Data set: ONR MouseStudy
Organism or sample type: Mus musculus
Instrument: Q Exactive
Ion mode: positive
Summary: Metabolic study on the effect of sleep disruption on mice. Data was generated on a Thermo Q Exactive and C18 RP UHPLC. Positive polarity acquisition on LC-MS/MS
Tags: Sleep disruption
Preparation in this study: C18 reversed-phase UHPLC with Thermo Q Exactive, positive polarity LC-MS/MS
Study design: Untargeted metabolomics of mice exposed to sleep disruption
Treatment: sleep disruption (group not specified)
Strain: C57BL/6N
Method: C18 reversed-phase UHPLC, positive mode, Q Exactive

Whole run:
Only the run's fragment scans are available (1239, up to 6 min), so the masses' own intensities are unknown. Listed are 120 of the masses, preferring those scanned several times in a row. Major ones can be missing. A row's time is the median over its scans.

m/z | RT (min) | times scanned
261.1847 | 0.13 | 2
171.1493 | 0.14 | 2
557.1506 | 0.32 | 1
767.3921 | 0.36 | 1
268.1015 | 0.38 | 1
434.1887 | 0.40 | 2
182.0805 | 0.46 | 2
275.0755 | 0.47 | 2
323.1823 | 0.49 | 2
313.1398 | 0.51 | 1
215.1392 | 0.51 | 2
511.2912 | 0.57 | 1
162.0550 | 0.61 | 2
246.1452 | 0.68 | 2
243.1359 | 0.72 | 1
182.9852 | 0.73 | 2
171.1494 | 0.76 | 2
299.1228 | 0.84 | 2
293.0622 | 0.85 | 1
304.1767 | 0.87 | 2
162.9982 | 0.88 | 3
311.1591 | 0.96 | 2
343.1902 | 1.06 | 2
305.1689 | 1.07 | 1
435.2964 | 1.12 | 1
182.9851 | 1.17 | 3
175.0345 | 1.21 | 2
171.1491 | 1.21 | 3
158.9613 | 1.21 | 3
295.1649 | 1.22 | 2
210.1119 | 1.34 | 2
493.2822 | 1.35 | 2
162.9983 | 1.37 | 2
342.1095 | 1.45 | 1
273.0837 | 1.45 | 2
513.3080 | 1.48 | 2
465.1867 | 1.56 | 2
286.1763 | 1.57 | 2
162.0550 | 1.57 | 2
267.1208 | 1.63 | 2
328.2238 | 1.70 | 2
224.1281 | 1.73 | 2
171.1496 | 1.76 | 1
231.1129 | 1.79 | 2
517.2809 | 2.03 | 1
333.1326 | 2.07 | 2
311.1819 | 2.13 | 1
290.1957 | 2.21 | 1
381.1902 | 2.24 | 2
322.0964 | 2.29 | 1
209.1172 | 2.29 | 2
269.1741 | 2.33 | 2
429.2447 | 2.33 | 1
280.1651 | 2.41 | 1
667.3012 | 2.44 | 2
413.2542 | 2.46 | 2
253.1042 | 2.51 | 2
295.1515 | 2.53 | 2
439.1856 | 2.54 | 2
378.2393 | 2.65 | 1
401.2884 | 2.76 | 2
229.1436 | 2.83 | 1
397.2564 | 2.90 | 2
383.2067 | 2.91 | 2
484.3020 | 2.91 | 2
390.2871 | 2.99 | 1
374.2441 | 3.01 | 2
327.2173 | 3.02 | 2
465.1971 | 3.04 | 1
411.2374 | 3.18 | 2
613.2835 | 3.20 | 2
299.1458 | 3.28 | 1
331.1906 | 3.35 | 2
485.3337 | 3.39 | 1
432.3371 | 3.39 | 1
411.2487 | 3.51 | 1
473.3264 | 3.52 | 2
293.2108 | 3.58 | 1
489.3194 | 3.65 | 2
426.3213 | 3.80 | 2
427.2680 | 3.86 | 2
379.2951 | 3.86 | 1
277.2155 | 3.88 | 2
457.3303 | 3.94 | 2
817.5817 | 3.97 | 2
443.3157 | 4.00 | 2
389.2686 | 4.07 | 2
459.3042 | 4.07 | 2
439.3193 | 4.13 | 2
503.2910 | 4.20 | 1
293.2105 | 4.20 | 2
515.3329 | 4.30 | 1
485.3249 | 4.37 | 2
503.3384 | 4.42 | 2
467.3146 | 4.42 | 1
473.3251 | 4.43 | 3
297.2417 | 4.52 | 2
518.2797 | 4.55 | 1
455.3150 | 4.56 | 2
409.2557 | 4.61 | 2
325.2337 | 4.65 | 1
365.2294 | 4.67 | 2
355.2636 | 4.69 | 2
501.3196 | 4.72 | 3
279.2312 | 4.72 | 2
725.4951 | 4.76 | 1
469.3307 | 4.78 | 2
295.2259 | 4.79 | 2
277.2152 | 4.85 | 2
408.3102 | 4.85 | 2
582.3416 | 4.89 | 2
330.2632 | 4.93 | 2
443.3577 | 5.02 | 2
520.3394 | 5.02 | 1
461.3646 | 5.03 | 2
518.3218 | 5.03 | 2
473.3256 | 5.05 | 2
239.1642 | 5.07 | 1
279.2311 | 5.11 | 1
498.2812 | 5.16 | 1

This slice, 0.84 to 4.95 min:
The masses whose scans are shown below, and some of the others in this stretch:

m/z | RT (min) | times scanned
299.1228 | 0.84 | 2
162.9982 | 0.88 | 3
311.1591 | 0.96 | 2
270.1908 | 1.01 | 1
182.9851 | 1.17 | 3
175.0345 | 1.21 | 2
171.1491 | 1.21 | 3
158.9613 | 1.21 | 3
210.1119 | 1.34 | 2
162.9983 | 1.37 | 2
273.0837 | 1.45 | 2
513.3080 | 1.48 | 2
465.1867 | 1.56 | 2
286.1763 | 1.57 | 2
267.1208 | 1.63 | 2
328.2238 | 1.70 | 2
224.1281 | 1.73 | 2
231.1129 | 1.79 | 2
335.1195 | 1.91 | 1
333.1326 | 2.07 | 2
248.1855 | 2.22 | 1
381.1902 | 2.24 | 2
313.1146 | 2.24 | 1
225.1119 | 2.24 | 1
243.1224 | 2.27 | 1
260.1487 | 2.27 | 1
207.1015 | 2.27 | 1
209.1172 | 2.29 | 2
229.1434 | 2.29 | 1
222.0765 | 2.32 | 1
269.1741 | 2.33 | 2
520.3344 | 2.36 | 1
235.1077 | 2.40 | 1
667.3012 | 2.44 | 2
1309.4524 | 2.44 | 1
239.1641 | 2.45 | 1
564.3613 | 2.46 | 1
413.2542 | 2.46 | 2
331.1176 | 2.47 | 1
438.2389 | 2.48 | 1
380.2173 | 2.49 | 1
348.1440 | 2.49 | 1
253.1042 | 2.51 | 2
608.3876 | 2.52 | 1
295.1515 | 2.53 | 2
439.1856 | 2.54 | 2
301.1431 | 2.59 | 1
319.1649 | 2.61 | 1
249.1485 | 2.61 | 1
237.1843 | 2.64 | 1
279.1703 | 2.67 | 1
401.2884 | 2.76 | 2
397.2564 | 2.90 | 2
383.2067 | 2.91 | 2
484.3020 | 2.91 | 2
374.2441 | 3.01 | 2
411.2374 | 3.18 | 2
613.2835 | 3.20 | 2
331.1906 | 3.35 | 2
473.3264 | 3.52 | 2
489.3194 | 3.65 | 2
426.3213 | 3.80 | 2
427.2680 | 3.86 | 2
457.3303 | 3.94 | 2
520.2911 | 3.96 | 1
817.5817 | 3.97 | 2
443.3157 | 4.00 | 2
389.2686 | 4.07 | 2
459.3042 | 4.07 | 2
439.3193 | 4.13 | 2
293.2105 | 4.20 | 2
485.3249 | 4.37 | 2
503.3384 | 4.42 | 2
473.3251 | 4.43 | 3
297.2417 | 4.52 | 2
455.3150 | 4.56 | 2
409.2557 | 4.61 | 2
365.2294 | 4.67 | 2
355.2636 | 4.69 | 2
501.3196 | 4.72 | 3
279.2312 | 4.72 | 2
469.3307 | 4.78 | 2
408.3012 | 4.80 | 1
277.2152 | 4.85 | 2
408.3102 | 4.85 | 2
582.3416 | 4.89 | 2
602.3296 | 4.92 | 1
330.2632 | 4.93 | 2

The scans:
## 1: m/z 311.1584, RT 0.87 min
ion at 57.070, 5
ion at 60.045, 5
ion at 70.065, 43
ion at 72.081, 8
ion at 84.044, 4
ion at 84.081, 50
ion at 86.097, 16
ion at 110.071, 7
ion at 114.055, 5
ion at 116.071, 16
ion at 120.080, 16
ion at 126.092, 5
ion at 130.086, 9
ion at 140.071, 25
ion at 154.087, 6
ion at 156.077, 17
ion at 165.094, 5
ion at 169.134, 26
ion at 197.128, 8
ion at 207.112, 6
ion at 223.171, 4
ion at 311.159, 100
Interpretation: Tentative composition C15H23N2O5+.
Peaks: m/z 57.070 C4H9+ | m/z 60.045 C2H6NO+ | m/z 70.065 C4H8N+ | m/z 72.081 C4H10N+ | m/z 84.044 C4H6NO+ | m/z 84.081 C5H10N+ | m/z 86.097 C5H12N+ | m/z 114.055 C5H8NO2+ | m/z 116.071 C5H10NO2+ | m/z 120.080 C8H10N+ | m/z 126.092 C7H12NO+ | m/z 130.086 C6H12NO2+ | m/z 140.071 C7H10NO2+ | m/z 154.087 C8H12NO2+ | m/z 169.134 C9H17N2O+ | m/z 197.128 C10H17N2O2+ | m/z 207.112 C11H15N2O2+ | m/z 311.159 precursor

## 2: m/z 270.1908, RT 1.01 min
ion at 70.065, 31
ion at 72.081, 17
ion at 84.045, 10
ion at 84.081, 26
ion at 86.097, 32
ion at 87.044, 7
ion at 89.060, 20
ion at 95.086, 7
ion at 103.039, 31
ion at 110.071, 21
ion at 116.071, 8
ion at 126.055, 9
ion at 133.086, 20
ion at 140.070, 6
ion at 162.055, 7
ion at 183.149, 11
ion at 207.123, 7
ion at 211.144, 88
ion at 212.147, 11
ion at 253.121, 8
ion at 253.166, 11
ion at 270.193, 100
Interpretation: Tentative composition C12H24N5O2+.
Peaks: m/z 70.065 C4H8N+ | m/z 72.081 C4H10N+ | m/z 84.045 C4H6NO+ | m/z 84.081 C5H10N+ | m/z 86.097 C5H12N+ | m/z 87.044 C4H7O2+ | m/z 95.086 C7H11+ | m/z 110.071 C5H8N3+ | m/z 116.071 C5H10NO2+ | m/z 126.055 C6H8NO2+ | m/z 140.070 C7H10NO2+ | m/z 183.149 C10H19N2O+ | m/z 207.123 C10H15N4O+ | m/z 211.144 C11H19N2O2+ | m/z 253.166 C12H21N4O2+ | m/z 270.193 precursor
Ranked candidates for C12H23N5O2 [M+H]+: cyclo(L-Leu-Arg), CC(C)CC1NC(=O)C(CCCNC(=N)N)NC1=O (30%) | CCC(C)C1NC(=O)C(CCCNC(=N)N)NC1=O (in silico) (5%) | something else (65%)

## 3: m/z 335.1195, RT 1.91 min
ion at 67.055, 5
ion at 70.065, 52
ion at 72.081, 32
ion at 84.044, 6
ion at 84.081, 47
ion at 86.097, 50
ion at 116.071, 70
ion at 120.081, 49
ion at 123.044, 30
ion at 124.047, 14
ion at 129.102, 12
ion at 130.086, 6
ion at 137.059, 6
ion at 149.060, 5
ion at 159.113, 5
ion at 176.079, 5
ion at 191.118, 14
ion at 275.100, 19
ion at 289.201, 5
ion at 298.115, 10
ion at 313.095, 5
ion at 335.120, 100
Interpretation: Small ions: 120.081 C8H10N+, 116.071 C5H10NO2+, 86.097 C5H12N+, 84.081 C5H10N+, 84.044 C4H6NO+, 72.081 C4H10N+, 70.065 C4H8N+, 67.055 C5H7+. Candidate ion formulas, none certain: C11H19N4O8+ 0.17. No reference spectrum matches.

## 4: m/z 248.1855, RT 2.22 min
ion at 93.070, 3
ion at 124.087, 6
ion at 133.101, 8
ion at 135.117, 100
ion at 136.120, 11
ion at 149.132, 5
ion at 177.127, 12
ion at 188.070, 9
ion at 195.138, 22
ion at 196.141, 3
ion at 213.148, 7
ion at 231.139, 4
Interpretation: Likely formula C12H22O4 ([M+NH4]+, ion C12H26NO4+).
Peaks: m/z 133.101 C10H13+ | m/z 135.117 C10H15+ | m/z 149.132 C11H17+ | m/z 177.127 C12H17O+ | m/z 195.138 C12H19O2+ | m/z 213.148 C12H21O3+

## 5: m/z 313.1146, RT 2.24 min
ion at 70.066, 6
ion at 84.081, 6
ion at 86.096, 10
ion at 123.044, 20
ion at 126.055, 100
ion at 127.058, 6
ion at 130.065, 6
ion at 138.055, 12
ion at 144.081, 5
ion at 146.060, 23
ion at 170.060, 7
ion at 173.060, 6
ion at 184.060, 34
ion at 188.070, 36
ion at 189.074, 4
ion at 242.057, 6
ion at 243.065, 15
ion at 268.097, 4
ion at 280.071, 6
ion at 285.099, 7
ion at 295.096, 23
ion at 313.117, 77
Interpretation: Small ions: 130.065 C9H8N+, 86.096 C5H12N+, 84.081 C5H10N+, 70.066 C4H8N+. Candidate ion formulas, none certain: C12H17N4O6+ 0.23. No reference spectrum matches.

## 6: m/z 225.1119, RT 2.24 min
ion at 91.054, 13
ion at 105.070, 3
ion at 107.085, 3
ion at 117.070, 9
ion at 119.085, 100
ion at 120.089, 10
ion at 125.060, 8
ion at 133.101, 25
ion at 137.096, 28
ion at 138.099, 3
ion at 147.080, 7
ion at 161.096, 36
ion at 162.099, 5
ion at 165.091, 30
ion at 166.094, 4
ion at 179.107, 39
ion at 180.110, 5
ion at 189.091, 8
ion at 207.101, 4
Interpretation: The ion is C12H17O4+.
Peaks: m/z 91.054 C7H7+ | m/z 117.070 C9H9+ | m/z 119.085 C9H11+ | m/z 125.060 C7H9O2+ | m/z 133.101 C10H13+ | m/z 137.096 C9H13O+ | m/z 147.080 C10H11O+ | m/z 161.096 C11H13O+ | m/z 165.091 C10H13O2+ | m/z 179.107 C11H15O2+ | m/z 189.091 C12H13O2+ | m/z 207.101 C12H15O3+

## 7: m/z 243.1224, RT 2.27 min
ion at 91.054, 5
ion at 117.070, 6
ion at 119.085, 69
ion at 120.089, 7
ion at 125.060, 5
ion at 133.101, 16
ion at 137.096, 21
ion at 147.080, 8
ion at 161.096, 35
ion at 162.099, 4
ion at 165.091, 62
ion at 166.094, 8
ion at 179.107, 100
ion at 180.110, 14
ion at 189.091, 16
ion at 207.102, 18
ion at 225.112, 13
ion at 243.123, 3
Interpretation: The ion is C12H19O5+.
Peaks: m/z 91.054 C7H7+ | m/z 117.070 C9H9+ | m/z 119.085 C9H11+ | m/z 125.060 C7H9O2+ | m/z 133.101 C10H13+ | m/z 137.096 C9H13O+ | m/z 147.080 C10H11O+ | m/z 161.096 C11H13O+ | m/z 165.091 C10H13O2+ | m/z 179.107 C11H15O2+ | m/z 189.091 C12H13O2+ | m/z 207.102 C12H15O3+ | m/z 225.112 C12H17O4+ | m/z 243.123 precursor

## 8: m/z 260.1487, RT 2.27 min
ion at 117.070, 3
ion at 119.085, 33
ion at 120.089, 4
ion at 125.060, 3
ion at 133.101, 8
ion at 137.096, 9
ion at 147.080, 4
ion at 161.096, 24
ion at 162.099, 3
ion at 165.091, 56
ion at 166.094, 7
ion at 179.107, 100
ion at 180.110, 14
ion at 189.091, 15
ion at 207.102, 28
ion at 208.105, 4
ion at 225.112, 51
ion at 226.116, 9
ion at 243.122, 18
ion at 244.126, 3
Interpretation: Likely formula C12H18O5 ([M+NH4]+, ion C12H22NO5+).
Peaks: m/z 119.085 C9H11+ | m/z 133.101 C10H13+ | m/z 137.096 C9H13O+ | m/z 147.080 C10H11O+ | m/z 161.096 C11H13O+ | m/z 165.091 C10H13O2+ | m/z 179.107 C11H15O2+ | m/z 189.091 C12H13O2+ | m/z 207.102 C12H15O3+ | m/z 225.112 C12H17O4+ | m/z 243.122 C12H19O5+

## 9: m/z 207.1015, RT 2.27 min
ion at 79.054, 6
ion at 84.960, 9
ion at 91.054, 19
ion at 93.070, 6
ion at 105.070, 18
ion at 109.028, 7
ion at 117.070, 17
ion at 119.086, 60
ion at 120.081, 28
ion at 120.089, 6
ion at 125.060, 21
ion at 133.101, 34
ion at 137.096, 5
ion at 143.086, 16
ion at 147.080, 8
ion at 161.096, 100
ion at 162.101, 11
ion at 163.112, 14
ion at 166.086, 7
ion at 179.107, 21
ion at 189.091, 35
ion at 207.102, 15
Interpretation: Comes out with scan 8, and together they fit one molecule, C12H18O5, as [M+NH4]+ there and [M+H-2H2O]+ here. That would make the ion C12H15O3+.
Peaks: m/z 79.054 C6H7+ | m/z 91.054 C7H7+ | m/z 93.070 C7H9+ | m/z 105.070 C8H9+ | m/z 109.028 C6H5O2+ | m/z 117.070 C9H9+ | m/z 119.086 C9H11+ | m/z 125.060 C7H9O2+ | m/z 133.101 C10H13+ | m/z 137.096 C9H13O+ | m/z 143.086 C11H11+ | m/z 147.080 C10H11O+ | m/z 161.096 C11H13O+ | m/z 163.112 C11H15O+ | m/z 179.107 C11H15O2+ | m/z 189.091 C12H13O2+ | m/z 207.102 precursor

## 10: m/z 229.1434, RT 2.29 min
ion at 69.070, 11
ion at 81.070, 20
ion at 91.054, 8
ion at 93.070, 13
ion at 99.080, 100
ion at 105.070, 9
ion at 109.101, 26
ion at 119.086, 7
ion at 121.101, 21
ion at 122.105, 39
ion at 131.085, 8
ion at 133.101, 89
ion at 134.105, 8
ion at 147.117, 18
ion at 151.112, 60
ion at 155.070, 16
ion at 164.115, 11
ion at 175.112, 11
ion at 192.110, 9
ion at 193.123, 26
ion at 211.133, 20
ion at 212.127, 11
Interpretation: Likely formula C12H20O4 ([M+H]+, ion C12H21O4+).
Peaks: m/z 69.070 C5H9+ | m/z 81.070 C6H9+ | m/z 91.054 C7H7+ | m/z 93.070 C7H9+ | m/z 99.080 C6H11O+ | m/z 105.070 C8H9+ | m/z 109.101 C8H13+ | m/z 119.086 C9H11+ | m/z 131.085 C10H11+ | m/z 133.101 C10H13+ | m/z 147.117 C11H15+ | m/z 151.112 C10H15O+ | m/z 155.070 C8H11O3+ | m/z 175.112 C12H15O+ | m/z 193.123 C12H17O2+ | m/z 211.133 C12H19O3+

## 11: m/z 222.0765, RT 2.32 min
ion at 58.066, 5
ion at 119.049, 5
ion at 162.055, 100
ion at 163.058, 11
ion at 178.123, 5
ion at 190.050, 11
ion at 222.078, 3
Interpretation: Likely formula C11H11NO4 ([M+H]+, ion C11H12NO4+).
Peaks: m/z 58.066 C3H8N+ | m/z 119.049 C8H7O+ | m/z 162.055 C9H8NO2+ | m/z 190.050 C10H8NO3+ | m/z 222.078 precursor
Ranked candidates for C11H11NO4 [M+H]+: Methyl 5-hydroxyoxindole-3-acetate, COC(=O)CC1C(=O)Nc2ccc(O)cc21 (12%) | something else (88%)

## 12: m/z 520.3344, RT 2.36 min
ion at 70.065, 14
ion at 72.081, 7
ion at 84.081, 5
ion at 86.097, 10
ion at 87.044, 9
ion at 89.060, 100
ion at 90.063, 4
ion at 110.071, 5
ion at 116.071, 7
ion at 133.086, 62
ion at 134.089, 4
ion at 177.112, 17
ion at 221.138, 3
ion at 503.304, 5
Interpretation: The ion is C22H50NO12+.
Peaks: m/z 87.044 C4H7O2+ | m/z 89.060 C4H9O2+ | m/z 133.086 C6H13O3+ | m/z 177.112 C8H17O4+ | m/z 503.304 C22H47O12+

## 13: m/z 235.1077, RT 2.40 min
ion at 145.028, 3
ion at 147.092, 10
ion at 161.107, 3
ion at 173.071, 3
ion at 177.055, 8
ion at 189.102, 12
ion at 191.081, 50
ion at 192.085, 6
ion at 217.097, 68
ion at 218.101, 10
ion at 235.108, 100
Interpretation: The ion is C12H15N2O3+.
Peaks: m/z 147.092 C9H11N2+ | m/z 161.107 C10H13N2+ | m/z 173.071 C10H9N2O+ | m/z 177.055 C10H9O3+ | m/z 189.102 C11H13N2O+ | m/z 191.081 C10H11N2O2+ | m/z 217.097 C12H13N2O2+ | m/z 235.108 precursor

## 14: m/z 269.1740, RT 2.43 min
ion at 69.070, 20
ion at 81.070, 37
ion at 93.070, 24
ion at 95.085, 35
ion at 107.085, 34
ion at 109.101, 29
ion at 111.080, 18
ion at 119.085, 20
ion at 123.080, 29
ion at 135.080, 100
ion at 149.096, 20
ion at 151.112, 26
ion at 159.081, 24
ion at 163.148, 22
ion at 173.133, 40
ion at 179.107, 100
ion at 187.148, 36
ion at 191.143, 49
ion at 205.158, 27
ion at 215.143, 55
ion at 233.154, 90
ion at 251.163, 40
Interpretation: The ion is C15H25O4+.
Peaks: m/z 69.070 C5H9+ | m/z 81.070 C6H9+ | m/z 93.070 C7H9+ | m/z 95.085 C7H11+ | m/z 107.085 C8H11+ | m/z 109.101 C8H13+ | m/z 111.080 C7H11O+ | m/z 119.085 C9H11+ | m/z 123.080 C8H11O+ | m/z 135.080 C9H11O+ | m/z 149.096 C10H13O+ | m/z 151.112 C10H15O+ | m/z 163.148 C12H19+ | m/z 173.133 C13H17+ | m/z 179.107 C11H15O2+ | m/z 187.148 C14H19+ | m/z 191.143 C13H19O+ | m/z 205.158 C14H21O+ | m/z 215.143 C15H19O+ | m/z 233.154 C15H21O2+ | m/z 251.163 C15H23O3+

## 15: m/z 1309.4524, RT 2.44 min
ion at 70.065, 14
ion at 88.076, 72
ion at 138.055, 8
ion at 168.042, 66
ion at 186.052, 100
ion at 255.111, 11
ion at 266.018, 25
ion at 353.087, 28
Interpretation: Small ions: 88.076 C4H10NO+, 70.065 C4H8N+. No confident formula. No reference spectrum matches.

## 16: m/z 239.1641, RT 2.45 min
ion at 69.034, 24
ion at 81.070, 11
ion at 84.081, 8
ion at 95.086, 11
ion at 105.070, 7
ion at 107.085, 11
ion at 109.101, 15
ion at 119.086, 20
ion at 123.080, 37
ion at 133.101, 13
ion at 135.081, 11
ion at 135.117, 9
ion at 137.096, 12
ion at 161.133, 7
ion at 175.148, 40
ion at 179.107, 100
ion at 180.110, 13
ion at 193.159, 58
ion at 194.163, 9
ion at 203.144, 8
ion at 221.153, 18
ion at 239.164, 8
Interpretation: Likely formula C14H22O3 ([M+H]+, ion C14H23O3+).
Peaks: m/z 69.034 C4H5O+ | m/z 81.070 C6H9+ | m/z 95.086 C7H11+ | m/z 105.070 C8H9+ | m/z 107.085 C8H11+ | m/z 109.101 C8H13+ | m/z 119.086 C9H11+ | m/z 123.080 C8H11O+ | m/z 133.101 C10H13+ | m/z 135.081 C9H11O+ | m/z 135.117 C10H15+ | m/z 137.096 C9H13O+ | m/z 161.133 C12H17+ | m/z 175.148 C13H19+ | m/z 179.107 C11H15O2+ | m/z 193.159 C13H21O+ | m/z 203.144 C14H19O+ | m/z 221.153 C14H21O2+ | m/z 239.164 precursor

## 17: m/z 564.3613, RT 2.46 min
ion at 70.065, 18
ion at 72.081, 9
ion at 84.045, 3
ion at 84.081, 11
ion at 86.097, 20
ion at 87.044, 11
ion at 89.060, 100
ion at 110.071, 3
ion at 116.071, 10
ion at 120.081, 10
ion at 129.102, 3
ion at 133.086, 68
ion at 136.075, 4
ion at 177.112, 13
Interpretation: The ion is C24H54NO13+.
Peaks: m/z 87.044 C4H7O2+ | m/z 89.060 C4H9O2+ | m/z 133.086 C6H13O3+ | m/z 177.112 C8H17O4+

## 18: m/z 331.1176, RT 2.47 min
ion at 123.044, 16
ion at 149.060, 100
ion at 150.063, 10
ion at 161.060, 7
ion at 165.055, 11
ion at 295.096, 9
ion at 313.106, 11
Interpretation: Likely formula C18H18O6 ([M+H]+, ion C18H19O6+).
Peaks: m/z 123.044 C7H7O2+ | m/z 149.060 C9H9O2+ | m/z 161.060 C10H9O2+ | m/z 165.055 C9H9O3+ | m/z 295.096 C18H15O4+ | m/z 313.106 C18H17O5+
Ranked candidates for C18H18O6 [M+H]+: 3,4-bis[(3,4-dihydroxyphenyl)methyl]oxolan-2-one, O=C1OCC(Cc2ccc(O)c(O)c2)C1Cc1ccc(O)c(O)c1 (13%) | O=C1OCC(Cc2cc(O)cc(O)c2)C1Cc1cc(O)cc(O)c1 (in silico) (6%) | something else (81%)

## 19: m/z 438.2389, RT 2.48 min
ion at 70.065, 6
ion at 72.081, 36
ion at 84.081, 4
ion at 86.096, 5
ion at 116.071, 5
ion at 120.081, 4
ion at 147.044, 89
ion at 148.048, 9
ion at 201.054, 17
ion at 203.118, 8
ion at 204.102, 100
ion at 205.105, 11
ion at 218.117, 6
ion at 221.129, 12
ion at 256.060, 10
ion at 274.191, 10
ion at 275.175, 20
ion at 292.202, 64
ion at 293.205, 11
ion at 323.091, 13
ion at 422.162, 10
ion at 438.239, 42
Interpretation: Tentative: Dicoumaroyl Spermidine (C25H31N3O4, [M+H]+), O=C(C=Cc1ccc(O)cc1)NCCCNCCCCNC(=O)C=Cc1ccc(O)cc1, or a close isomer.
Peaks: m/z 72.081 C4H10N+ | m/z 147.044 C9H7O2+ | m/z 203.118 C12H15N2O+ | m/z 204.102 C12H14NO2+ | m/z 221.129 C12H17N2O2+ | m/z 274.191 C16H24N3O+ | m/z 275.175 C16H23N2O2+ | m/z 292.202 C16H26N3O2+ | m/z 438.239 precursor

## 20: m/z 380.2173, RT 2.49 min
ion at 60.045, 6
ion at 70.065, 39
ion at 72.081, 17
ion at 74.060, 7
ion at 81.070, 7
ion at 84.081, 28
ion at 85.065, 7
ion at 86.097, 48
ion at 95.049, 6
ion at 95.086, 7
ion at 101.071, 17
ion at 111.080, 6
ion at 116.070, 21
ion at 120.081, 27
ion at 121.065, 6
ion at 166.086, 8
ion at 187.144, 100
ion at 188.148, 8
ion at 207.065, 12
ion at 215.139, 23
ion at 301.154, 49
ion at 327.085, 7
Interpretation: Likely formula C19H29N3O5 ([M+H]+, ion C19H30N3O5+).
Peaks: m/z 60.045 C2H6NO+ | m/z 70.065 C4H8N+ | m/z 72.081 C4H10N+ | m/z 74.060 C3H8NO+ | m/z 81.070 C6H9+ | m/z 84.081 C5H10N+ | m/z 85.065 C5H9O+ | m/z 86.097 C5H12N+ | m/z 95.049 C6H7O+ | m/z 95.086 C7H11+ | m/z 101.071 C4H9N2O+ | m/z 111.080 C7H11O+ | m/z 116.070 C5H10NO2+ | m/z 120.081 C8H10N+ | m/z 121.065 C8H9O+ | m/z 166.086 C9H12NO2+ | m/z 187.144 C9H19N2O2+ | m/z 207.065 C11H11O4+ | m/z 215.139 C10H19N2O3+ | m/z 301.154 C17H21N2O3+

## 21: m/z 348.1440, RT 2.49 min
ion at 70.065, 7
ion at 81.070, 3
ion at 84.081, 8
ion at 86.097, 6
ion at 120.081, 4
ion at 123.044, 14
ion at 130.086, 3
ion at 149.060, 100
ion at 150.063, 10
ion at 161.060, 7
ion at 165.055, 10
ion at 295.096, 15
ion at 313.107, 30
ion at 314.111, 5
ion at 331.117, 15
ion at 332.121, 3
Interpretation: Elutes with scan 18, and together they fit one molecule, C18H18O6, as [M+H]+ there and [M+NH4]+ here. So this ion is probably C18H22NO6+.
Peaks: m/z 123.044 C7H7O2+ | m/z 149.060 C9H9O2+ | m/z 161.060 C10H9O2+ | m/z 165.055 C9H9O3+ | m/z 295.096 C18H15O4+ | m/z 313.107 C18H17O5+ | m/z 331.117 C18H19O6+

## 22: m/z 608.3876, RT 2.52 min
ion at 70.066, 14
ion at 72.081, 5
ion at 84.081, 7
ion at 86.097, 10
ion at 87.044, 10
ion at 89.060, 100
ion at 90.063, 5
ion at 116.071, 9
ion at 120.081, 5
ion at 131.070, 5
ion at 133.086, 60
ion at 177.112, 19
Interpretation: [M+NH4]+ of C26H54O14: HO-PEG13-OH, OCCOCCOCCOCCOCCOCCOCCOCCOCCOCCOCCOCCOCCO.
Peaks: m/z 87.044 C4H7O2+ | m/z 89.060 C4H9O2+ | m/z 131.070 C6H11O3+ | m/z 133.086 C6H13O3+ | m/z 177.112 C8H17O4+
Ranked candidates for C26H54O14 [M+NH4]+: HO-PEG13-OH, OCCOCCOCCOCCOCCOCCOCCOCCOCCOCCOCCOCCOCCO (94%) | something else (6%)

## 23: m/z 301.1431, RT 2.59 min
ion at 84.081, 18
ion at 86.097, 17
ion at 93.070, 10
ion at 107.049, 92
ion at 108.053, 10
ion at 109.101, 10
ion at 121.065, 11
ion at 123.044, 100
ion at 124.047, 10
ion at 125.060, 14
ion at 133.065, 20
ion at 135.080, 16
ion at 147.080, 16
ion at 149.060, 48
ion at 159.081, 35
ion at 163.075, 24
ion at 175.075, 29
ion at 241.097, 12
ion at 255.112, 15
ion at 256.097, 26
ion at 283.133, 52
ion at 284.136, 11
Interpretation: Precursor ion composition C18H21O4+; no structure assigned.
Peaks: m/z 93.070 C7H9+ | m/z 107.049 C7H7O+ | m/z 109.101 C8H13+ | m/z 121.065 C8H9O+ | m/z 123.044 C7H7O2+ | m/z 125.060 C7H9O2+ | m/z 133.065 C9H9O+ | m/z 135.080 C9H11O+ | m/z 147.080 C10H11O+ | m/z 149.060 C9H9O2+ | m/z 159.081 C11H11O+ | m/z 163.075 C10H11O2+ | m/z 175.075 C11H11O2+ | m/z 283.133 C18H19O3+

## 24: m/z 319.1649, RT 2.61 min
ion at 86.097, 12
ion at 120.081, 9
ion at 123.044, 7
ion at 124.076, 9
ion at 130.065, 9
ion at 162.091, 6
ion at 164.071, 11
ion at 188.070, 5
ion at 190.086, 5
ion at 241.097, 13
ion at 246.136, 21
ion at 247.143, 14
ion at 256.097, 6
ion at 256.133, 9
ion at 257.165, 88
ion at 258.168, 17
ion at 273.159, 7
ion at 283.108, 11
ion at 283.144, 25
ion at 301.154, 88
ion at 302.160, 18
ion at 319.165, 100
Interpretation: Likely formula C17H22N2O4 ([M+H]+, ion C17H23N2O4+).
Peaks: m/z 86.097 C5H12N+ | m/z 120.081 C8H10N+ | m/z 123.044 C7H7O2+ | m/z 124.076 C7H10NO+ | m/z 130.065 C9H8N+ | m/z 162.091 C10H12NO+ | m/z 164.071 C9H10NO2+ | m/z 188.070 C11H10NO2+ | m/z 190.086 C11H12NO2+ | m/z 241.097 C14H13N2O2+ | m/z 246.136 C14H18N2O2+• | m/z 247.143 C14H19N2O2+ | m/z 256.097 C15H14NO3+ | m/z 256.133 C16H18NO2+ | m/z 257.165 C16H21N2O+ | m/z 273.159 C16H21N2O2+ | m/z 283.144 C17H19N2O2+ | m/z 301.154 C17H21N2O3+ | m/z 319.165 precursor

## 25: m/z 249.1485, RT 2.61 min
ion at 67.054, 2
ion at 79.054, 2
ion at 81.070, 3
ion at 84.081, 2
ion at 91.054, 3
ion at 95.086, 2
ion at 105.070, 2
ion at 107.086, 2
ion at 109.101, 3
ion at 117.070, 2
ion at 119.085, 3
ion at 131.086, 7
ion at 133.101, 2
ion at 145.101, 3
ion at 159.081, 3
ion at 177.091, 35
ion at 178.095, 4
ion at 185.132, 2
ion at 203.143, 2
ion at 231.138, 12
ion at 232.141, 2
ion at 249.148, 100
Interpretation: The ion is C15H21O3+.
Peaks: m/z 67.054 C5H7+ | m/z 79.054 C6H7+ | m/z 81.070 C6H9+ | m/z 91.054 C7H7+ | m/z 95.086 C7H11+ | m/z 105.070 C8H9+ | m/z 107.086 C8H11+ | m/z 109.101 C8H13+ | m/z 117.070 C9H9+ | m/z 119.085 C9H11+ | m/z 131.086 C10H11+ | m/z 133.101 C10H13+ | m/z 145.101 C11H13+ | m/z 159.081 C11H11O+ | m/z 177.091 C11H13O2+ | m/z 185.132 C14H17+ | m/z 203.143 C14H19O+ | m/z 231.138 C15H19O2+ | m/z 249.148 precursor

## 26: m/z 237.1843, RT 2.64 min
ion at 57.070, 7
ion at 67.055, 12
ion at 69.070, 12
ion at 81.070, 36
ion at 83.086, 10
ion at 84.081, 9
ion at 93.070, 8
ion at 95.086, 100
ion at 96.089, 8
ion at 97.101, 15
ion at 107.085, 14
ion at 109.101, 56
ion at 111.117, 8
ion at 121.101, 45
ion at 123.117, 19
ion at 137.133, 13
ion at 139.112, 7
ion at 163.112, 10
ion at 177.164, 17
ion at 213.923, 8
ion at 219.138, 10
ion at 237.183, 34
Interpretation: Likely formula C15H24O2 ([M+H]+, ion C15H25O2+).
Peaks: m/z 57.070 C4H9+ | m/z 67.055 C5H7+ | m/z 69.070 C5H9+ | m/z 81.070 C6H9+ | m/z 83.086 C6H11+ | m/z 93.070 C7H9+ | m/z 95.086 C7H11+ | m/z 97.101 C7H13+ | m/z 107.085 C8H11+ | m/z 109.101 C8H13+ | m/z 111.117 C8H15+ | m/z 123.117 C9H15+ | m/z 137.133 C10H17+ | m/z 139.112 C9H15O+ | m/z 163.112 C11H15O+ | m/z 177.164 C13H21+ | m/z 237.183 precursor

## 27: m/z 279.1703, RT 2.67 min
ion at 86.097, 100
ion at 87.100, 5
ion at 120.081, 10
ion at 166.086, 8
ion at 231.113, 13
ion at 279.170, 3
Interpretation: Level 2: H-Leu-Phe-OH | C15H22N2O3 | [M+H]+ | c1cccc(CC(NC(=O)C(N)CC(C)C)C(=O)O)c1 Isomers are not excluded.
Peaks: m/z 86.097 C5H12N+ | m/z 120.081 C8H10N+ | m/z 166.086 C9H12NO2+ | m/z 279.170 precursor

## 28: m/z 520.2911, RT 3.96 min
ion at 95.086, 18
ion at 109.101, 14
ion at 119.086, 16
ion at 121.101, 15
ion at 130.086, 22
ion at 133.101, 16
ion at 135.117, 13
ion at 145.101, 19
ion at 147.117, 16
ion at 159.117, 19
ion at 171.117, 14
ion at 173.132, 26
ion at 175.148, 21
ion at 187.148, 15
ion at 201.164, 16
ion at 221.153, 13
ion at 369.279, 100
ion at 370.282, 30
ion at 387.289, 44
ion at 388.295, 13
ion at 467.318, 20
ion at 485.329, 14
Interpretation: The ion is C25H46NO8S+.
Peaks: m/z 95.086 C7H11+ | m/z 109.101 C8H13+ | m/z 119.086 C9H11+ | m/z 133.101 C10H13+ | m/z 135.117 C10H15+ | m/z 145.101 C11H13+ | m/z 147.117 C11H15+ | m/z 159.117 C12H15+ | m/z 171.117 C13H15+ | m/z 173.132 C13H17+ | m/z 175.148 C13H19+ | m/z 187.148 C14H19+ | m/z 201.164 C15H21+ | m/z 221.153 C14H21O2+

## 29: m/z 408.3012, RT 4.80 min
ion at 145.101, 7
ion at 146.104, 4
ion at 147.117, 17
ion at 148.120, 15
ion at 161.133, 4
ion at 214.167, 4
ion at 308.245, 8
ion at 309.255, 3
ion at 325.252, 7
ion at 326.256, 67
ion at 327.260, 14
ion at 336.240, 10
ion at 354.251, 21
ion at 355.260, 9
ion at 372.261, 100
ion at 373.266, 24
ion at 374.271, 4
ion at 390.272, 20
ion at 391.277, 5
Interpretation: Small ions: 147.117 C11H15+, 145.101 C11H13+. No confident formula. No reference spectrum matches.

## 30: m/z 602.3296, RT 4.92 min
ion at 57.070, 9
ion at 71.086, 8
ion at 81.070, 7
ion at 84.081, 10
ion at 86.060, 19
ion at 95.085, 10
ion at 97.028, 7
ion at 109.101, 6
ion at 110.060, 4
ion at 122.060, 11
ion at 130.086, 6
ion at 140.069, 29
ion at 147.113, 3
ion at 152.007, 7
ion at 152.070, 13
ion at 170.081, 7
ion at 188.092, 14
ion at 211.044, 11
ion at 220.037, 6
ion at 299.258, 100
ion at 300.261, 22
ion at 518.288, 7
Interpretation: Small ions: 109.101 C8H13+, 95.085 C7H11+, 86.060 C4H8NO+, 84.081 C5H10N+, 81.070 C6H9+, 71.086 C5H11+, 57.070 C4H9+. No confident formula. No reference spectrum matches.

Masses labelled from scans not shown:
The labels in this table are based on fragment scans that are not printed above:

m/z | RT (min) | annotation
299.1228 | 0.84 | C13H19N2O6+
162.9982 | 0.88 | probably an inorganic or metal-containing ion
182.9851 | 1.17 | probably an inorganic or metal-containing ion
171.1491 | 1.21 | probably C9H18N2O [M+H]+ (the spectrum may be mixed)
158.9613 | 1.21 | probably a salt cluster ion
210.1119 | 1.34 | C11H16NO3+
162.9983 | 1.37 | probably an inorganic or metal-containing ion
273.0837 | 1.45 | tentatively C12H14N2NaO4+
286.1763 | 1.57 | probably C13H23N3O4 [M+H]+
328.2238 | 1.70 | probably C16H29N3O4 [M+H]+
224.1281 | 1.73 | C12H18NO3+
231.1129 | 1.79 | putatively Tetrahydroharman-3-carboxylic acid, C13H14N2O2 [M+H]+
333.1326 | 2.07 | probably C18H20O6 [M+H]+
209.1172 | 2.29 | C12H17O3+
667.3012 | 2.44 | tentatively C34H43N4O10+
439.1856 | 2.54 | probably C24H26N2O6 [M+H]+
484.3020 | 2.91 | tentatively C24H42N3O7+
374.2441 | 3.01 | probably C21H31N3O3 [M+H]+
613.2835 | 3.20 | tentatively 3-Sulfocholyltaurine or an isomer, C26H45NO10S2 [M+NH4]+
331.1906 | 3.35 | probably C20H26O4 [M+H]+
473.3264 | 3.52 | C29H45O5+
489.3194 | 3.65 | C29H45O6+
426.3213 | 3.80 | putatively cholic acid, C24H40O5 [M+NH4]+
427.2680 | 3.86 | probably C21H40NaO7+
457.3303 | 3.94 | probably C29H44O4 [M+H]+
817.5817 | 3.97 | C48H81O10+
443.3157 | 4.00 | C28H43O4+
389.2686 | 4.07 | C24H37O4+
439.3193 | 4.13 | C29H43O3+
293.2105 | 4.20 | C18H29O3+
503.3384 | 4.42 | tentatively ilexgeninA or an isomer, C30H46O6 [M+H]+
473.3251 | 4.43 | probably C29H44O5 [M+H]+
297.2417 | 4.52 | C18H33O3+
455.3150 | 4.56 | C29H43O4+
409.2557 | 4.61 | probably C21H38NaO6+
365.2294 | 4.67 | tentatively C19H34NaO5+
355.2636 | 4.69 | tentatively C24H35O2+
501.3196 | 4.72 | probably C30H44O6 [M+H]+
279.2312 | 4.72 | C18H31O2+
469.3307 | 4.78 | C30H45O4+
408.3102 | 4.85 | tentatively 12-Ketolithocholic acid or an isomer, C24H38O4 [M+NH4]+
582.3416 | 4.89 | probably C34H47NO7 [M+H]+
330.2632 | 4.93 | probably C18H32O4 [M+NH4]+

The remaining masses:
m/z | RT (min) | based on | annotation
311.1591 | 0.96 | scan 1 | tentatively C15H23N2O5+
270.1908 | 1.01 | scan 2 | tentatively C12H24N5O2+
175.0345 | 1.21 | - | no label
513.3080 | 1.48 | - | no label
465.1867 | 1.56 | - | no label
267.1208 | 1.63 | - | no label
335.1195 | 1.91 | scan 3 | no label
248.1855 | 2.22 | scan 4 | probably C12H22O4 [M+NH4]+
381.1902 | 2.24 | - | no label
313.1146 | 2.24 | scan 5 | no label
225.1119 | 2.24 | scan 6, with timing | probably [M+H-H2O]+ of the molecule that gives 260.1487 (C12H18O5)
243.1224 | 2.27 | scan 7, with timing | probably [M+H]+ of the molecule that gives 260.1487 (C12H18O5)
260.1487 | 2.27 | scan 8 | probably C12H18O5 [M+NH4]+
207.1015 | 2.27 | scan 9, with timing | probably [M+H-2H2O]+ of the molecule that gives 260.1487 (C12H18O5)
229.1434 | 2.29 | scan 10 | probably C12H20O4 [M+H]+
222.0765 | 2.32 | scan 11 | probably C11H11NO4 [M+H]+
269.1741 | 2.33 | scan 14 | C15H25O4+
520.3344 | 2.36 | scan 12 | C22H50NO12+
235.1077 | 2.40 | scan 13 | C12H15N2O3+
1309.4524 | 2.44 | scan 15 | no label
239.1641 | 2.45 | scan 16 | probably C14H22O3 [M+H]+
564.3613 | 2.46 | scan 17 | C24H54NO13+
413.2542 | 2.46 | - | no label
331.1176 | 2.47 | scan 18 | probably C18H18O6 [M+H]+
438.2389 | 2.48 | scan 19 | tentatively Dicoumaroyl Spermidine or an isomer, C25H31N3O4 [M+H]+
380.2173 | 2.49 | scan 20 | probably C19H29N3O5 [M+H]+
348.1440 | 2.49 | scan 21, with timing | probably [M+NH4]+ of the molecule that gives 331.1176 (C18H18O6)
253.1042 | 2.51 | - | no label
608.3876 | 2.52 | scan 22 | HO-PEG13-OH, C26H54O14 [M+NH4]+, usually a lab contaminant
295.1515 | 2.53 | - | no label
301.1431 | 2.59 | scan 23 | C18H21O4+
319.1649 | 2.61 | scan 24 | probably C17H22N2O4 [M+H]+
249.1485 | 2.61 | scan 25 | C15H21O3+
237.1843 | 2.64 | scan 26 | probably C15H24O2 [M+H]+
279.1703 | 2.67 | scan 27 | putatively H-Leu-Phe-OH or an isomer, C15H22N2O3 [M+H]+
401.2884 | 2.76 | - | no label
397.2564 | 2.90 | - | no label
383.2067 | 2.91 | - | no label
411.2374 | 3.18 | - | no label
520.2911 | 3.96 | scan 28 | C25H46NO8S+
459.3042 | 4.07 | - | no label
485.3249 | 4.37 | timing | probably [M+H-H2O]+ of the molecule that gives 503.3384 (tentatively ilexgeninA or an isomer)
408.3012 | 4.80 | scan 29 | no label
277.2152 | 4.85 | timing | probably [M+H-2H2O]+ of the molecule that gives 330.2632 (C18H32O4)
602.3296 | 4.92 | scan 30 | no label

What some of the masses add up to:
- At 2.27 min, 4 masses probably come from one molecule, C12H18O5: 260.1487 [M+NH4]+, 243.1224 [M+H]+, 225.1119 [M+H-H2O]+ and 207.1015 [M+H-2H2O]+.
- At 2.47 min, 2 masses probably come from one molecule, C18H18O6: 331.1176 [M+H]+ and 348.1440 [M+NH4]+.
- At 4.42 min, 2 masses probably come from one molecule, tentatively ilexgeninA or an isomer (C30H46O6): 503.3384 [M+H]+ and 485.3249 [M+H-H2O]+.
- At 4.93 min, 2 masses probably come from one molecule, C18H32O4: 330.2632 [M+NH4]+ and 277.2152 [M+H-2H2O]+.